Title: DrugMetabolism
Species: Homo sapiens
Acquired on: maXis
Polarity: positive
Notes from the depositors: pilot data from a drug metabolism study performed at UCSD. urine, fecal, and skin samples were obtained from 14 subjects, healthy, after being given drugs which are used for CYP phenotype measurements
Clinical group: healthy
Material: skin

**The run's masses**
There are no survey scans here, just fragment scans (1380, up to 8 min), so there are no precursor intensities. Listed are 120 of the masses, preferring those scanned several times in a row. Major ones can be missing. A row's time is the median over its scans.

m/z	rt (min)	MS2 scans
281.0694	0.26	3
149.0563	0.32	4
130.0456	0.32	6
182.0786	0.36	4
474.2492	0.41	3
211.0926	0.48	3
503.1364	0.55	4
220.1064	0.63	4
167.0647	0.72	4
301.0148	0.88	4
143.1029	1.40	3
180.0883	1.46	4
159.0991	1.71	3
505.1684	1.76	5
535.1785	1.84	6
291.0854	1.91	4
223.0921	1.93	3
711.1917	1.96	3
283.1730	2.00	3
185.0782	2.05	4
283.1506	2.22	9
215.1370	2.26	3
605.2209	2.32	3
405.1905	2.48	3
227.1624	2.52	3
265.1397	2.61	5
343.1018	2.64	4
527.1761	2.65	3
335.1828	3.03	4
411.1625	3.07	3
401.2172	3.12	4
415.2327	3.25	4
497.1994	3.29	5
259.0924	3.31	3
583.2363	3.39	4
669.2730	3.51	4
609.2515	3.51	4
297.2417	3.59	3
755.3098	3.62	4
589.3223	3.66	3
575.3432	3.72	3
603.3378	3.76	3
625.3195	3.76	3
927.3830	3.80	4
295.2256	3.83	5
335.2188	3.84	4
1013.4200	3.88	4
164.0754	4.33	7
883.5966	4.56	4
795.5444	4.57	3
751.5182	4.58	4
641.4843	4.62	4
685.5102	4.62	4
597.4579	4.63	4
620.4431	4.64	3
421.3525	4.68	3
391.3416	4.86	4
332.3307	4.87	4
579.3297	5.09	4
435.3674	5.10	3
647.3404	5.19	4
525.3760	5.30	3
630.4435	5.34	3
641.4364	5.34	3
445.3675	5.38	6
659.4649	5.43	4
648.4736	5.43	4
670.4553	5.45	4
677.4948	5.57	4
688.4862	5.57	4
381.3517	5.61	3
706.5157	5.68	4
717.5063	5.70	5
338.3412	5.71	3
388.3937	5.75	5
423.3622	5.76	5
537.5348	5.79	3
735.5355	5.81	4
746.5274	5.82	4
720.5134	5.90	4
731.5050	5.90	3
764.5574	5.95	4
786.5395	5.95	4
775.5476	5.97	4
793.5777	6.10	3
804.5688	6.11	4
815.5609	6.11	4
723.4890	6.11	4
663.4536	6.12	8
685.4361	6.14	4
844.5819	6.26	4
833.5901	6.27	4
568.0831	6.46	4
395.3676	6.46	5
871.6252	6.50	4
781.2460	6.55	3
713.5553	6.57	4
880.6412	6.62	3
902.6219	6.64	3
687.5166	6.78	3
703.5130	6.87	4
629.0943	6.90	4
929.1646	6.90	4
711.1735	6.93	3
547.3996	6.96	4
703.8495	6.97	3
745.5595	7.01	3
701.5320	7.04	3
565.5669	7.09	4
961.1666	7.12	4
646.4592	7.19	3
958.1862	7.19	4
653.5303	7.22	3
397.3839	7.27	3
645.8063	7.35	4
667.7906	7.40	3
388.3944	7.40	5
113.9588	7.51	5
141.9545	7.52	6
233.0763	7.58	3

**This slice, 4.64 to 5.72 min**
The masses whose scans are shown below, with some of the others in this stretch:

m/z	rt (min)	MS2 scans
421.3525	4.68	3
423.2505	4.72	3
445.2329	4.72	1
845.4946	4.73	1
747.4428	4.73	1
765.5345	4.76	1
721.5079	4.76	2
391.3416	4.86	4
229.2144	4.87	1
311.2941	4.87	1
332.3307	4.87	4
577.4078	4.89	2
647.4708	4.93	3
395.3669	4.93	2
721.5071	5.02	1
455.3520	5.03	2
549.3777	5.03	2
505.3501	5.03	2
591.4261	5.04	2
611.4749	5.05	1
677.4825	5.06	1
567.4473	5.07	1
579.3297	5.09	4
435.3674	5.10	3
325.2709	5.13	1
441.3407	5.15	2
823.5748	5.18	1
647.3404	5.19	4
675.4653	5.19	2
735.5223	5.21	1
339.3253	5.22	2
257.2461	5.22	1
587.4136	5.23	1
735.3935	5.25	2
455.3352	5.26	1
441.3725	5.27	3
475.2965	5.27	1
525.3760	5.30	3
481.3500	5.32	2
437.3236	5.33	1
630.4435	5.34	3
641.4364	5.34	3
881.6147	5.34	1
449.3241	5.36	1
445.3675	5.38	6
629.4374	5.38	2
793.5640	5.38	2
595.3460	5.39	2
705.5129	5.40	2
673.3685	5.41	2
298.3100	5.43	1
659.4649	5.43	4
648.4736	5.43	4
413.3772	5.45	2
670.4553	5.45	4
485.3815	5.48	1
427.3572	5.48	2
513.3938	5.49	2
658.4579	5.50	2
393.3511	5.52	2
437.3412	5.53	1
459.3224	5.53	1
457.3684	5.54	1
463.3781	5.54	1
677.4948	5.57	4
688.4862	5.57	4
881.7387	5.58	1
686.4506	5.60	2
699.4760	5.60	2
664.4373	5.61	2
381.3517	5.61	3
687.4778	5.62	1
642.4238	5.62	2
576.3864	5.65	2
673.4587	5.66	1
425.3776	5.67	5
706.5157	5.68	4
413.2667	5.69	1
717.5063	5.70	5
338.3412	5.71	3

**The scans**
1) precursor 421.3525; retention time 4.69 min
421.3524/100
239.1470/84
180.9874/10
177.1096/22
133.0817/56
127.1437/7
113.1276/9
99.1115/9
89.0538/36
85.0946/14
Ion formula probably C23H49O6+. This scan alone may not settle the call.

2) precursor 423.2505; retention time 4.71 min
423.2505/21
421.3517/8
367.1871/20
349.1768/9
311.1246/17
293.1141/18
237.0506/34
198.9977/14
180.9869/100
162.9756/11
Likely dibutyl 2-dibutoxyphosphorylbutanedioate, CCCCOC(=O)CC(C(=O)OCCCC)P(=O)(OCCCC)OCCCC (C20H39O7P, [M+H]+). Estimated probability 0.76.
Annotated peaks:
  423.2505 = C20H40O7P+ precursor
  367.1871 = C16H32O7P+ (loss of C4H8)
  349.1768 = C16H30O6P+ (loss of C4H10O)
  311.1246 = C12H24O7P+
  293.1141 = C12H22O6P+
  237.0506 = C8H14O6P+
  198.9977 = C4H8O7P+
  180.9869 = C4H6O6P+
Possible structures for C20H39O7P [M+H]+ (probability):
  0.76 dibutyl 2-dibutoxyphosphorylbutanedioate, CCCCOC(=O)CC(C(=O)OCCCC)P(=O)(OCCCC)OCCCC
  0.24 other

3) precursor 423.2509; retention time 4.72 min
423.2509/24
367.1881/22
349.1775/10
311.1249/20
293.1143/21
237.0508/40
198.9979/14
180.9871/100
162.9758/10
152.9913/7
Likely dibutyl 2-dibutoxyphosphorylbutanedioate, CCCCOC(=O)CC(C(=O)OCCCC)P(=O)(OCCCC)OCCCC (C20H39O7P, [M+H]+). Estimated probability 0.76.
Annotated peaks:
  423.2509 = C20H40O7P+ precursor
  367.1881 = C16H32O7P+ (loss of C4H8)
  349.1775 = C16H30O6P+ (loss of C4H10O)
  311.1249 = C12H24O7P+
  293.1143 = C12H22O6P+
  237.0508 = C8H14O6P+
  198.9979 = C4H8O7P+
  180.9871 = C4H6O6P+
Possible structures for C20H39O7P [M+H]+ (probability):
  0.76 dibutyl 2-dibutoxyphosphorylbutanedioate, CCCCOC(=O)CC(C(=O)OCCCC)P(=O)(OCCCC)OCCCC
  0.24 other

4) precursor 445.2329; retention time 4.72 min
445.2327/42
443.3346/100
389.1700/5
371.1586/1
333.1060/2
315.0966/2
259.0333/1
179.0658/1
Appears at about the same time as scan 2, and together they fit one molecule, C20H39O7P, as [M+H]+ there and [M+Na]+ here. So this ion is probably C20H39NaO7P+.

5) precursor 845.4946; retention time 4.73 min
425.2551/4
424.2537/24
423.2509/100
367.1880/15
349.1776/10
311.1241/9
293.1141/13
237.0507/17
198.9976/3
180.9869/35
Appears at about the same time as scan 2, and together they fit one molecule, C20H39O7P, as [M+H]+ there and [2M+H]+ here. That would make the ion C40H79O14P2+.
Annotated peaks:
  237.0507 = C8H14O6P+
  180.9869 = C4H6O6P+

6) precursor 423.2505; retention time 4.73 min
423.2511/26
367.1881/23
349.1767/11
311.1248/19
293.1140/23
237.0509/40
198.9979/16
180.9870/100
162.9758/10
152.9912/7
Likely dibutyl 2-dibutoxyphosphorylbutanedioate, CCCCOC(=O)CC(C(=O)OCCCC)P(=O)(OCCCC)OCCCC (C20H39O7P, [M+H]+). Estimated probability 0.76.
Annotated peaks:
  423.2511 = C20H40O7P+ precursor
  367.1881 = C16H32O7P+ (loss of C4H8)
  349.1767 = C16H30O6P+ (loss of C4H10O)
  311.1248 = C12H24O7P+
  293.1140 = C12H22O6P+
  237.0509 = C8H14O6P+
  198.9979 = C4H8O7P+
  180.9870 = C4H6O6P+
Possible structures for C20H39O7P [M+H]+ (probability):
  0.76 dibutyl 2-dibutoxyphosphorylbutanedioate, CCCCOC(=O)CC(C(=O)OCCCC)P(=O)(OCCCC)OCCCC
  0.24 other

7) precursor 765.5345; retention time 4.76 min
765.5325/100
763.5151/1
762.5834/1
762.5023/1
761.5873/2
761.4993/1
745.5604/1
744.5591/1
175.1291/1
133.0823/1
Ion formula probably C42H79NaO8P+. This ion alone may not settle the call.

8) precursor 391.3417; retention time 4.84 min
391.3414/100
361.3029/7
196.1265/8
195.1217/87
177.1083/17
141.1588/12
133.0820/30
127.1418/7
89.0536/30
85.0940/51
C22H47O5+; most likely C22H46O5 as [M+H]+. No structure assigned.

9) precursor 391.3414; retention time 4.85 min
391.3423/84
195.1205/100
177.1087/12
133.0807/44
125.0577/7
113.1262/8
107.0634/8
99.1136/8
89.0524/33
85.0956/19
C22H47O5+; most likely C22H46O5 as [M+H]+. No structure assigned.

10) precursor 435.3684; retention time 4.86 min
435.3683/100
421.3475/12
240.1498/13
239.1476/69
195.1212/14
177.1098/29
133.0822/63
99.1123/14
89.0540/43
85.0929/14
C24H51O6+; most likely C24H50O6 as [M+H]+. No structure assigned.

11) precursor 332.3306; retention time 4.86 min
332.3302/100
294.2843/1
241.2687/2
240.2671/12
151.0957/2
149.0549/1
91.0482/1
Benzyl-dimethyl-tetradecylammonium, CCCCCCCCCCCCCC[N+](C)(C)Cc1ccccc1 or a close isomer (C23H42N, [M]+). Estimated probability 0.94.
Annotated peaks:
  332.3302 = C23H42N+ precursor
  240.2671 = C16H34N+ (loss of C7H8)

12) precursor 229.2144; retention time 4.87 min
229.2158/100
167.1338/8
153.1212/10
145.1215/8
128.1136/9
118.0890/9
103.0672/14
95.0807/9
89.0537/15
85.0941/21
Ion formula probably C14H29O2+. This scan alone may not settle the call.

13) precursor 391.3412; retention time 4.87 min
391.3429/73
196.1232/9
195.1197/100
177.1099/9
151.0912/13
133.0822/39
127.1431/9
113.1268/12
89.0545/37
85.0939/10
Ion formula probably C22H47O5+. Some main peaks are unassigned, so the spectrum may be mixed.

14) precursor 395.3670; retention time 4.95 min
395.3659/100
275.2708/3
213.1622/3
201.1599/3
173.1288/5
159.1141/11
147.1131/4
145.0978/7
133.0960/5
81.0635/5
Ion formula probably C29H47+.

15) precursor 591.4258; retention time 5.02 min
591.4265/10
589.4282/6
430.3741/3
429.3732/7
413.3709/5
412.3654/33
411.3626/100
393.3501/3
C35H59O7+; most likely C35H58O7 as [M+H]+. No structure assigned. Estimated probability 0.95.
Annotated peaks:
  591.4265 = C35H59O7+ precursor
  429.3732 = C29H49O2+
  411.3626 = C29H47O+
Possible structures for C35H58O7 [M+H]+ (probability):
  0.47 CCC(CCC(C)C1CCC2C3C(=O)C=C4CC(OC5OC(CO)C(O)C(O)C5O)CCC4(C)C3CCC12C)C(C)C
  0.53 other

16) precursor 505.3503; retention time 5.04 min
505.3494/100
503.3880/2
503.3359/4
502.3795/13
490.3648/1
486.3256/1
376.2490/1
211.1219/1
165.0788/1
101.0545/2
Ion formula probably C28H50NaO6+. This scan alone may not settle the call.

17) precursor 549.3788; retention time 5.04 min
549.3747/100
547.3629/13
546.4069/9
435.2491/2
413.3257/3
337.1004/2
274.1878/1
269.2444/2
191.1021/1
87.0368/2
No confident match or formula.

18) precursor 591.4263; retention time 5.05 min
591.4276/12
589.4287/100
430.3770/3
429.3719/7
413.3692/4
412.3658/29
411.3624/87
C35H59O7+; most likely C35H58O7 as [M+H]+. No structure assigned. Estimated probability 0.93.
Annotated peaks:
  591.4276 = C35H59O7+ precursor
  429.3719 = C29H49O2+
  411.3624 = C29H47O+
Possible structures for C35H58O7 [M+H]+ (probability):
  0.47 CCC(CCC(C)C1CCC2C3C(=O)C=C4CC(OC5OC(CO)C(O)C(O)C5O)CCC4(C)C3CCC12C)C(C)C
  0.53 other

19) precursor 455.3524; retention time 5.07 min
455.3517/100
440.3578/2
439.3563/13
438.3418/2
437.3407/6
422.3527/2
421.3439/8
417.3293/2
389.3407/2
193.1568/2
Ion formula C30H47O3+; adduct and structure open. This scan alone may not settle the call.

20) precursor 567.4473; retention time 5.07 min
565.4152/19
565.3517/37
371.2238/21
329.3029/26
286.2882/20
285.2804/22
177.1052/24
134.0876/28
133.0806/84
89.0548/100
Ion formula probably C30H63O9+. Some main peaks are unassigned, so the spectrum may be mixed.

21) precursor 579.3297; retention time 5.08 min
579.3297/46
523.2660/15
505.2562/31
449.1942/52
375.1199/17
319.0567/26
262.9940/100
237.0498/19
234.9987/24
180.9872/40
Ion formula probably C28H52O10P+. Estimated probability 0.67.
Annotated peaks:
  579.3297 = C28H52O10P+ precursor
  523.2660 = C24H44O10P+ (loss of C4H8)
  505.2562 = C24H42O9P+ (loss of C4H10O)
  449.1942 = C20H34O9P+
  237.0498 = C8H14O6P+
  234.9987 = C7H8O7P+
  180.9872 = C4H6O6P+

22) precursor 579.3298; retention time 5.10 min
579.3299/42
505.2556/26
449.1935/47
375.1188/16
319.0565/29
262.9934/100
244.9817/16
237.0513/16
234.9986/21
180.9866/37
Ion formula probably C28H52O10P+. Estimated probability 0.67.
Annotated peaks:
  579.3299 = C28H52O10P+ precursor
  505.2556 = C24H42O9P+ (loss of C4H10O)
  449.1935 = C20H34O9P+
  262.9934 = C8H8O8P+
  244.9817 = C8H6O7P+
  234.9986 = C7H8O7P+

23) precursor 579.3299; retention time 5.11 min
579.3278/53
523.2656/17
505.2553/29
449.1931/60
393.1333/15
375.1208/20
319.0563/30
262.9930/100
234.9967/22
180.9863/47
Ion formula probably C28H52O10P+. Estimated probability 0.67.
Annotated peaks:
  579.3278 = C28H52O10P+ precursor
  523.2656 = C24H44O10P+ (loss of C4H8)
  505.2553 = C24H42O9P+ (loss of C4H10O)
  449.1931 = C20H34O9P+
  393.1333 = C16H26O9P+
  262.9930 = C8H8O8P+
  234.9967 = C7H8O7P+

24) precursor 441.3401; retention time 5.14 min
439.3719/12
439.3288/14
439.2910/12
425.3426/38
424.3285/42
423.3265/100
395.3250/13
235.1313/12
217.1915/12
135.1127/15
Ion formula probably C29H45O3+. This scan alone may not settle the call. Estimated probability 0.77.
Annotated peaks:
  423.3265 = C29H43O2+ (loss of H2O)
  395.3250 = C28H43O+ (loss of CH2O2)
  235.1313 = C14H19O3+

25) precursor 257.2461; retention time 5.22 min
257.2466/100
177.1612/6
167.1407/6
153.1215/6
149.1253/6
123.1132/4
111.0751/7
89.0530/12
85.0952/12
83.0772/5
Ion formula probably C16H33O2+. This scan alone may not settle the call.

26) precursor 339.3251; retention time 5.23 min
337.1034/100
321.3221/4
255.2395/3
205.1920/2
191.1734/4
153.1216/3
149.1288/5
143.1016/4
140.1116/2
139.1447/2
Ion formula probably C22H43O2+. This scan alone may not settle the call. Some main peaks are unassigned, so the spectrum may be mixed.

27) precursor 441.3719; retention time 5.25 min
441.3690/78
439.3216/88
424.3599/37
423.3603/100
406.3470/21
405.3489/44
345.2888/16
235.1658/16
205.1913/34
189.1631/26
Ion formula C30H49O2+; adduct and structure open.

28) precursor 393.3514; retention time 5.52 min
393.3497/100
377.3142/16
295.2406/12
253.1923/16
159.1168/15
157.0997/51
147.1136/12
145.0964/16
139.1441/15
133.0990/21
Ion formula probably C29H45+.

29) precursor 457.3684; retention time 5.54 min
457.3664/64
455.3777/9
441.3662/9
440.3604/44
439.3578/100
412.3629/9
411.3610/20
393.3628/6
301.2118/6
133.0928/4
C30H49O3+; most likely C30H48O3 as [M+H]+. No structure assigned. Estimated probability 0.94.
Annotated peaks:
  457.3664 = C30H49O3+ precursor
  439.3578 = C30H47O2+ (loss of H2O)
  411.3610 = C29H47O+ (loss of CH2O2)
  301.2118 = C20H29O2+
Possible structures for C30H48O3 [M+H]+ (probability):
  0.22 Bryonolic acid, CC1(C(=O)O)CCC2(C)CCC3(C)C4=C(CCC3(C)C2C1)C1(C)CCC(O)C(C)(C)C1CC4
  0.11 Beta-Peltoboykinolic Acid, CC1(C)CCC2(C)CCC3(C(=O)O)C(=CCC4C5(C)CCC(O)C(C)(C)C5CCC43C)C2C1
  0.07 Polpunonic acid, CC1C(=O)CCC2C1(C)CCC1C2(C)CCC2(C)C3CC(C)(C(=O)O)CCC3(C)CCC12C
  0.05 Katonic acid, CC1(C(=O)O)CCC2(C)CCC3(C)C(=CCC4C5(C)CCC(O)C(C)(C)C5CCC43C)C2C1
  0.55 other

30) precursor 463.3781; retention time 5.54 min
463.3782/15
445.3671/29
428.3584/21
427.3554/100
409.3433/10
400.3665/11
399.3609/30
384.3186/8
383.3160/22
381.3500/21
Ion formula probably C29H51O4+. Estimated probability 0.70.
Annotated peaks:
  463.3782 = C29H51O4+ precursor
  445.3671 = C29H49O3+ (loss of H2O)
  427.3554 = C29H47O2+ (loss of 2 H2O)
  409.3433 = C29H45O+ (loss of 3 H2O)
  399.3609 = C28H47O+ (loss of CH2O2 + H2O)
  383.3160 = C23H43O4+ (loss of C6H8)
  381.3500 = C28H45+

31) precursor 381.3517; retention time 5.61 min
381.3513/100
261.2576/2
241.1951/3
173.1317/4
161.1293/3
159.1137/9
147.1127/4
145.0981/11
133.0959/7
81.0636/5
Ion formula probably C28H45+.

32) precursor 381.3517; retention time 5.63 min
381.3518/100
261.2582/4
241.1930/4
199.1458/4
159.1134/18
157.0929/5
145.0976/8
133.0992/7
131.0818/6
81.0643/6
Ion formula probably C28H45+. This scan alone may not settle the call.

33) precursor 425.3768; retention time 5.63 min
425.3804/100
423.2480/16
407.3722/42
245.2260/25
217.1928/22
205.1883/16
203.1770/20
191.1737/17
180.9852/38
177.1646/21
Ion formula C30H49O+; adduct and structure open.

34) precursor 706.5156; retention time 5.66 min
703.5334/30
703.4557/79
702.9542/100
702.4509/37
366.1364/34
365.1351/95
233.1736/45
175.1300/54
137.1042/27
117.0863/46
Ion formula probably C41H73NO6P+. This ion alone may not settle the call. Some main peaks are unassigned, so the spectrum may be mixed.

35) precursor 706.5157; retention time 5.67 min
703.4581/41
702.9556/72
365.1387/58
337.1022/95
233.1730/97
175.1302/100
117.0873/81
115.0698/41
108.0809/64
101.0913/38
Small ions: 108.0809 C7H10N+.

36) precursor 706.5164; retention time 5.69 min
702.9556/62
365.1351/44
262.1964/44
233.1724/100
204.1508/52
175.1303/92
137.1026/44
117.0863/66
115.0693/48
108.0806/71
Ion formula probably C41H73NO6P+. This ion alone may not settle the call.

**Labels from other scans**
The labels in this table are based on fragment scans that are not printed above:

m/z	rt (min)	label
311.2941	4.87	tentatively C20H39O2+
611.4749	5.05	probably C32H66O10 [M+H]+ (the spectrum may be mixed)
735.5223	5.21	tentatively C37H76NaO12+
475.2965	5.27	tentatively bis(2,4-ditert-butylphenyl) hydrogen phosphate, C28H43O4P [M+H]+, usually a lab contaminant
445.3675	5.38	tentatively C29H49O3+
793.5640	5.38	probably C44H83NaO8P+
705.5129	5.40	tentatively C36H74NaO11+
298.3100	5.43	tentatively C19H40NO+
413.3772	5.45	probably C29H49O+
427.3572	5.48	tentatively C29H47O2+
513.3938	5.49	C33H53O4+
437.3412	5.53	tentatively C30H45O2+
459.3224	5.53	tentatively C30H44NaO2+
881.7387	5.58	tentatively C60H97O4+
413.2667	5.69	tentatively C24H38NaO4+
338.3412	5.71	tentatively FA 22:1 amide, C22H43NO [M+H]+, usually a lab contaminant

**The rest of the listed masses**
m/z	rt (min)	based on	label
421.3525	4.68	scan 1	tentatively C23H49O6+
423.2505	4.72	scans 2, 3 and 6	likely dibutyl 2-dibutoxyphosphorylbutanedioate, C20H39O7P [M+H]+, usually a lab contaminant
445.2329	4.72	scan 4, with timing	probably [M+Na]+ of the molecule that gives 423.2505 (likely dibutyl 2-dibutoxyphosphorylbutanedioate), usually a lab contaminant
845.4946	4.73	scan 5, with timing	probably [2M+H]+ of the molecule that gives 423.2505 (likely dibutyl 2-dibutoxyphosphorylbutanedioate), usually a lab contaminant
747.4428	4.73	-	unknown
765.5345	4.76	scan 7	tentatively C42H79NaO8P+
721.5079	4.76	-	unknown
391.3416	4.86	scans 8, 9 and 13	probably C22H46O5 [M+H]+
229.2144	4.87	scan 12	tentatively C14H29O2+
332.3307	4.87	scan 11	Benzyl-dimethyl-tetradecylammonium or an isomer, C23H42N [M]+, usually a lab contaminant
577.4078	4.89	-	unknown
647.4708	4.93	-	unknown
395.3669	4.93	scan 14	tentatively C29H47+
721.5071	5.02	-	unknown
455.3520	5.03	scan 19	probably C30H47O3+
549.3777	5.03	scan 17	unknown
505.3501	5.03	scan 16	tentatively C28H50NaO6+
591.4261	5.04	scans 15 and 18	probably C35H58O7 [M+H]+
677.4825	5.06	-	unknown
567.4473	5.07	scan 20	tentatively C30H63O9+ (the spectrum may be mixed)
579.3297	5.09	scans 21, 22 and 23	tentatively C28H52O10P+
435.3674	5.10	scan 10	probably C24H50O6 [M+H]+
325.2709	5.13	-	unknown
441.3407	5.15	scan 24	tentatively C29H45O3+
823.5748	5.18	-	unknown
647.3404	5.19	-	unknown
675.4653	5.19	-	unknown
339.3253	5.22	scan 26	tentatively C22H43O2+ (the spectrum may be mixed)
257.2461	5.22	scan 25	tentatively C16H33O2+
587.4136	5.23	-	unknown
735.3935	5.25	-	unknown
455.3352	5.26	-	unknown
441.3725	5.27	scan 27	probably C30H49O2+
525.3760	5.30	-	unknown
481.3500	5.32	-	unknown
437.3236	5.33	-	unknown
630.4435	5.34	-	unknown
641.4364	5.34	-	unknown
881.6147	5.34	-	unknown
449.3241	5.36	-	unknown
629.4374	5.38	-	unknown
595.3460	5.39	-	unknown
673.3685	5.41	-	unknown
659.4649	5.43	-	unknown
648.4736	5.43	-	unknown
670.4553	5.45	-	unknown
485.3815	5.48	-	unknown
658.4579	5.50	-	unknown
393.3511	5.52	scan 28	tentatively C29H45+
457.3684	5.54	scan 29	probably C30H48O3 [M+H]+
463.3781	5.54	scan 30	tentatively C29H51O4+
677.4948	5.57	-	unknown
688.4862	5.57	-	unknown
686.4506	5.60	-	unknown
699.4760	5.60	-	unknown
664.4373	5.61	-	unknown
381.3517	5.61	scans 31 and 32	tentatively C28H45+
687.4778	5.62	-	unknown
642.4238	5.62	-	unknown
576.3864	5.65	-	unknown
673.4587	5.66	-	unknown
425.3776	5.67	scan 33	probably C30H49O+
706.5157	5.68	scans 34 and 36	tentatively C41H73NO6P+ (the spectrum may be mixed)
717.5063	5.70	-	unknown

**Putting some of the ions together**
- At 4.72 min, 3 masses probably come from one molecule, likely dibutyl 2-dibutoxyphosphorylbutanedioate (C20H39O7P), usually a lab contaminant: 423.2505 [M+H]+, 445.2329 [M+Na]+ and 845.4946 [2M+H]+.